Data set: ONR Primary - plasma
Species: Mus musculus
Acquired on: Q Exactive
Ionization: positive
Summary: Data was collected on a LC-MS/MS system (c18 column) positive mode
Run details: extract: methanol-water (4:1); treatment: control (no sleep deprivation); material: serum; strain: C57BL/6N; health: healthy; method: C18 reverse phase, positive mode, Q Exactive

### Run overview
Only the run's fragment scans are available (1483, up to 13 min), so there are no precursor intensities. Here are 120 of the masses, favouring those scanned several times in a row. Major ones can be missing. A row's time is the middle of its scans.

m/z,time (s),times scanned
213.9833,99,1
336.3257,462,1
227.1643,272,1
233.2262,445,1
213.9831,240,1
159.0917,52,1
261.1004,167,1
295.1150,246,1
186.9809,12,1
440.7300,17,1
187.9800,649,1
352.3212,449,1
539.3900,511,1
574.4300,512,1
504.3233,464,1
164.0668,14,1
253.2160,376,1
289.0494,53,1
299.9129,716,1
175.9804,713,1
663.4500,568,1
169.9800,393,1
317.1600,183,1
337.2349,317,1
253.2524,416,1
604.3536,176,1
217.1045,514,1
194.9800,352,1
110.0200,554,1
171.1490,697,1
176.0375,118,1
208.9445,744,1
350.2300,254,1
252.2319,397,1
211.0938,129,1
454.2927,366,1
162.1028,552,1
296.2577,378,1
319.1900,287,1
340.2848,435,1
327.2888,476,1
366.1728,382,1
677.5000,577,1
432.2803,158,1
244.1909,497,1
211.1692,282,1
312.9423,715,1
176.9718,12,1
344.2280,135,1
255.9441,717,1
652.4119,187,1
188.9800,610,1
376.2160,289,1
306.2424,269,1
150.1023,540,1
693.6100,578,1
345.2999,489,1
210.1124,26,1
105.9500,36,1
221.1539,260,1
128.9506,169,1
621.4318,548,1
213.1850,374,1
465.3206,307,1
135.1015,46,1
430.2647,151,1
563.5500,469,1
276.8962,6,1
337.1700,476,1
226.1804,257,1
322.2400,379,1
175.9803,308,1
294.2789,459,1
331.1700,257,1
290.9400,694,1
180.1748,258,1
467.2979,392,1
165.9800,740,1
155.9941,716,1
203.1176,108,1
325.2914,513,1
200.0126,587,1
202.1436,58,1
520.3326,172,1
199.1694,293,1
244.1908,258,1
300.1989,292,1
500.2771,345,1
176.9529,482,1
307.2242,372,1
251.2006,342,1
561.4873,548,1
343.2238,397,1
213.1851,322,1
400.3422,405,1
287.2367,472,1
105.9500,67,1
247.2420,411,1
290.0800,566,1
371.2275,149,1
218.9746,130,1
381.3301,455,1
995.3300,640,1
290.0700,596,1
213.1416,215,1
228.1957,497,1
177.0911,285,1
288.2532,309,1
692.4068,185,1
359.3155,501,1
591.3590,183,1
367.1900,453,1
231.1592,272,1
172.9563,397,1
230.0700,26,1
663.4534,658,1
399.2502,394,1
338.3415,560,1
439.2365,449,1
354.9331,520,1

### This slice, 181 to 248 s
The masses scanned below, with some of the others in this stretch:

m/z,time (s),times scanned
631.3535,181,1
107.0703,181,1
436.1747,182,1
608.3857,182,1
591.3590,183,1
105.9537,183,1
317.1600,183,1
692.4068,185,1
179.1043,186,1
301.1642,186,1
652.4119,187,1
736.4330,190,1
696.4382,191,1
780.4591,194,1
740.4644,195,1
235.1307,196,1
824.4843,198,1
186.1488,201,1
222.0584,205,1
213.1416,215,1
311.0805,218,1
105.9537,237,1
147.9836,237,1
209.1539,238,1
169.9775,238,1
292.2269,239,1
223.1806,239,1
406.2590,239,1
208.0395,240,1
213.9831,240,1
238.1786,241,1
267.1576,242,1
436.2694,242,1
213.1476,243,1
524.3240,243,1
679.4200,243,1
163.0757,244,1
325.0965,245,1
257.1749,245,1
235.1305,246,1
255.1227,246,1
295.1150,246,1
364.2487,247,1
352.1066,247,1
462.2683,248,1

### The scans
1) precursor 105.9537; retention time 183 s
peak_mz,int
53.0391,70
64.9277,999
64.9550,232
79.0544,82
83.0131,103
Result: Reads as inorganic or metal-containing ion. Confidence 0.80.

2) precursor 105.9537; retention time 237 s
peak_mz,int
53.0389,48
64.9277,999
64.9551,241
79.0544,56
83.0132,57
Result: Reads as inorganic or metal-containing ion. Confidence 0.80.

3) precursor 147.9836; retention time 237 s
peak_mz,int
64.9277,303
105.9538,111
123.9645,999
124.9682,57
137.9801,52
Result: Reads as inorganic or metal-containing ion. Confidence 0.80.

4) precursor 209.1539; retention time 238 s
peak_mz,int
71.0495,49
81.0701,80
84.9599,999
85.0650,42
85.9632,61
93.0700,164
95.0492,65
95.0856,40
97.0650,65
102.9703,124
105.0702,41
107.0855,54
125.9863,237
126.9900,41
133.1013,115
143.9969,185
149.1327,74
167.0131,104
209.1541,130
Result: Likely formula C13H20O2 ([M+H]+, ion C13H21O2+). Some main peaks are unassigned, so the spectrum may be mixed.

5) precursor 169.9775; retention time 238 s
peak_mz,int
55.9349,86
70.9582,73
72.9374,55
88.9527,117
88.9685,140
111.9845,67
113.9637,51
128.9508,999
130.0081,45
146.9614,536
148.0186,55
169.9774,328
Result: Reads as inorganic or metal-containing ion. Confidence 0.80.

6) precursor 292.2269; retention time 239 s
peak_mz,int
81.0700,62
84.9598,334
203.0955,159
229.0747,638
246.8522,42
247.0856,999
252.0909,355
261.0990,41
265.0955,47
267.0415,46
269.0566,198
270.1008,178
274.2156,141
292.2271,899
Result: Composition C18H30NO2+; not identified further. This scan alone may not settle the call. Some main peaks are unassigned, so the spectrum may be mixed.

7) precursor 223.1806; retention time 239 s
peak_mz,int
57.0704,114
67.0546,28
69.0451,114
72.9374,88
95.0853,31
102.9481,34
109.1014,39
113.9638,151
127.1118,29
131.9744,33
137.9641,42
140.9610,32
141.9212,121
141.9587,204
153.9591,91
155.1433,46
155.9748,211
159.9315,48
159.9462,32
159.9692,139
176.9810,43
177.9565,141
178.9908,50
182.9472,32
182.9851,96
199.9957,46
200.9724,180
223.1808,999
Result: Best ion formula, uncertain: C13H23N2O+.

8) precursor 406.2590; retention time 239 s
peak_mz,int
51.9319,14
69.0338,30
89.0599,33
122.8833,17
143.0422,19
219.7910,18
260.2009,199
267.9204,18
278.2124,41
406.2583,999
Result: Best ion formula, uncertain: C23H36NO5+. This scan alone may not settle the call. Confidence 0.70.
Peak formulas, by exact mass:
- 406.2583 precursor
- 278.2124 C17H28NO2+
- 260.2009 C17H26NO+
- 69.0338 C4H5O+

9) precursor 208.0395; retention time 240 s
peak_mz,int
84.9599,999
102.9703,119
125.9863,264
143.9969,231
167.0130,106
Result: Probably not a sample metabolite as such: calcium adduct ion, CaC7H10N3O2+. Confidence 0.80.

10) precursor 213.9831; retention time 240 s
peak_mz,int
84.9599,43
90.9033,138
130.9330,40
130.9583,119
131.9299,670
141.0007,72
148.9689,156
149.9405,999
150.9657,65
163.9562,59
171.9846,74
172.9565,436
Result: Reads as inorganic or metal-containing ion. Confidence 0.80.

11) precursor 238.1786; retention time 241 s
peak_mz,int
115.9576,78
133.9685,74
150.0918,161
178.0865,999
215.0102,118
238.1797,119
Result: Best ion formula, uncertain: C12H25NNaO2+. This ion alone may not settle the call. Some main peaks are unassigned, so the spectrum may be mixed.

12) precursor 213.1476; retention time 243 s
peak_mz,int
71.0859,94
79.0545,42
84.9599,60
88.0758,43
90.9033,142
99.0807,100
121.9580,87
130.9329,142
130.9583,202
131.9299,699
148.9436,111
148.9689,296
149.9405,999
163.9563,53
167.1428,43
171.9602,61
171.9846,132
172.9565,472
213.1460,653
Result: Reads as inorganic or metal-containing ion. This scan alone may not settle the call. Confidence 0.71.

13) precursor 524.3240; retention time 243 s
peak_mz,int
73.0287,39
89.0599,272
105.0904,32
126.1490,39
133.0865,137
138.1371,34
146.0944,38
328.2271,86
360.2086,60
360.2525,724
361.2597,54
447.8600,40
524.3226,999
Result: Best ion formula, uncertain: C28H46NO8+. Confidence 0.64.
Peak formulas, by exact mass:
- 524.3226 precursor
- 361.2597 C19H37O6+
- 360.2525 C22H34NO3+
- 328.2271 C21H30NO2+
- 105.0904 C5H13O2+
- 73.0287 C3H5O2+

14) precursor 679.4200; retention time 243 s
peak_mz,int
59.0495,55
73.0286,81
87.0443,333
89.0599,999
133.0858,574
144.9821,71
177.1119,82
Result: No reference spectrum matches. No confident formula. By mass alone: 133.0858 C6H13O3+, 89.0599 C4H9O2+, 87.0443 C4H7O2+, 73.0286 C3H5O2+, 59.0495 C3H7O+. Possible markers: 133.0858 (polyethylene glycol unit), 89.0599 (polyethylene glycol unit).

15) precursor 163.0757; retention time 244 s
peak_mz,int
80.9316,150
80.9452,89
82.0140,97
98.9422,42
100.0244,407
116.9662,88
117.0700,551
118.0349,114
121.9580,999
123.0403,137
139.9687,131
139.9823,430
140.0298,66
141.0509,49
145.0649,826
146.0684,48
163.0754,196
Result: Likely formula C10H10O2 ([M+H]+, ion C10H11O2+). Some main peaks are unassigned, so the spectrum may be mixed.

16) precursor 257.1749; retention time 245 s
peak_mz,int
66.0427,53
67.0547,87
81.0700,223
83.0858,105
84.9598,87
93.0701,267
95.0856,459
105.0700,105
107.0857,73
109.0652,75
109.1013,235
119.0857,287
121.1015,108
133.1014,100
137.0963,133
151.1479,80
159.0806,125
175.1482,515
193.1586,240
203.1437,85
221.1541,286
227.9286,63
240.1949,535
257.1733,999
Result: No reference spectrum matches. No confident formula. Mass differences fit 2 H2O to 221.1541, 3 H2O to 203.1437, CH2O2 + H2O to 193.1586. By mass alone: 151.1479 C11H19+, 137.0963 C9H13O+, 121.1015 C9H13+, 109.1013 C8H13+, 109.0652 C7H9O+, 107.0857 C8H11+, 95.0856 C7H11+, 93.0701 C7H9+, 83.0858 C6H11+, 81.0700 C6H9+, 67.0547 C5H7+.

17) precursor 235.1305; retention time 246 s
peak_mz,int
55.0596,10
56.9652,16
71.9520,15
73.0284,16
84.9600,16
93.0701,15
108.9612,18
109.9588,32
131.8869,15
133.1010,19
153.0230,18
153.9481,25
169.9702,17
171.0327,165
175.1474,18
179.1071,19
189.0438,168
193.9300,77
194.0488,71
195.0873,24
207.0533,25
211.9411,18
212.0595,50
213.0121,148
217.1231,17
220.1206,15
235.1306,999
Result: Best ion formula, uncertain: C12H20NaO3+. This ion alone may not settle the call.

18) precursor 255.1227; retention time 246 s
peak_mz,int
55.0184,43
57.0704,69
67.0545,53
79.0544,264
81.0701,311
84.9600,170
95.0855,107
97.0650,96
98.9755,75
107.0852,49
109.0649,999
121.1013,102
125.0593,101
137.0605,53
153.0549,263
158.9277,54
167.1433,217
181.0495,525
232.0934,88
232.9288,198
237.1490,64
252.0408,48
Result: Likely formula C13H18O5 ([M+H]+, ion C13H19O5+). Confidence 0.81.
Peak formulas, by exact mass:
- 181.0495 C9H9O4+ (C4H10O lost)
- 167.1433 C11H19O+ (C2O4 lost)
- 153.0549 C8H9O3+
- 137.0605 C8H9O2+
- 125.0593 C7H9O2+
- 121.1013 C9H13+
- 109.0649 C7H9O+
- 107.0852 C8H11+
- 97.0650 C6H9O+
- 95.0855 C7H11+
- 81.0701 C6H9+
- 79.0544 C6H7+
- 67.0545 C5H7+
- 57.0704 C4H9+
- 55.0184 C3H3O+

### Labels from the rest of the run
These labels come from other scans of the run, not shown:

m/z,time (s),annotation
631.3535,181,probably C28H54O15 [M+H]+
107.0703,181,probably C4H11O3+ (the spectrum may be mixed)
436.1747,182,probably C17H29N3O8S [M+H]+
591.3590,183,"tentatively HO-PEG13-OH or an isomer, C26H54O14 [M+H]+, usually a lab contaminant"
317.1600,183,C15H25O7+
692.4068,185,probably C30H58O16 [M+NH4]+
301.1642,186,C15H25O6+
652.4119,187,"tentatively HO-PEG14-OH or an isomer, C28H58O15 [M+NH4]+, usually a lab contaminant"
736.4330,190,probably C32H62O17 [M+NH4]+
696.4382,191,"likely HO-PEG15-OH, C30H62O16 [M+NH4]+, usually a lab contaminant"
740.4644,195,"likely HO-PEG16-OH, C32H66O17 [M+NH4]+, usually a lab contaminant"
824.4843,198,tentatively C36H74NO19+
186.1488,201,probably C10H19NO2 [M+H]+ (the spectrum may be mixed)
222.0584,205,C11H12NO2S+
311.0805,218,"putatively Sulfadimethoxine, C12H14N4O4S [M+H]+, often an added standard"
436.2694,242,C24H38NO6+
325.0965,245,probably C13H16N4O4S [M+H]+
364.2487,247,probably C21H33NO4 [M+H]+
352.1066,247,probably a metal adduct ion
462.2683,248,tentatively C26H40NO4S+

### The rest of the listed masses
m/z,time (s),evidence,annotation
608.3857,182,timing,"probably [M+NH4]+ of the molecule that gives 591.3590 (tentatively HO-PEG13-OH or an isomer), usually a lab contaminant"
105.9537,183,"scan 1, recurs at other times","probably an inorganic or metal-containing ion (perhaps background, or a peak's tail)"
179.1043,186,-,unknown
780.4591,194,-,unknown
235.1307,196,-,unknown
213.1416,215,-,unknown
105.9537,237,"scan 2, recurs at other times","probably an inorganic or metal-containing ion (perhaps background, or a peak's tail)"
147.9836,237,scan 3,probably an inorganic or metal-containing ion
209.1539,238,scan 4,probably C13H20O2 [M+H]+ (the spectrum may be mixed)
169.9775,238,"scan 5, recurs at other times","probably an inorganic or metal-containing ion (perhaps background, or a peak's tail)"
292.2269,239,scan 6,probably C18H30NO2+ (the spectrum may be mixed)
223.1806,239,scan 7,tentatively C13H23N2O+
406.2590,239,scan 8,tentatively C23H36NO5+
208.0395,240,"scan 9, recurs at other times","probably a calcium adduct ion (perhaps background, or a peak's tail)"
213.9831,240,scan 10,probably an inorganic or metal-containing ion
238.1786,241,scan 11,tentatively C12H25NNaO2+ (the spectrum may be mixed)
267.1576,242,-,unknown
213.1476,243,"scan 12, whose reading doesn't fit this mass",unknown
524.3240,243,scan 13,tentatively C28H46NO8+
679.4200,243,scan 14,unknown
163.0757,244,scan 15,probably C10H10O2 [M+H]+ (the spectrum may be mixed)
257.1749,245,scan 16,unknown
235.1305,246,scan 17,tentatively C12H20NaO3+
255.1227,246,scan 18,probably C13H18O5 [M+H]+
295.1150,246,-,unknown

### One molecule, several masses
- At 183 s, 2 masses probably come from one molecule, tentatively HO-PEG13-OH or an isomer (C26H54O14), usually a lab contaminant: 591.3590 [M+H]+ and 608.3857 [M+NH4]+.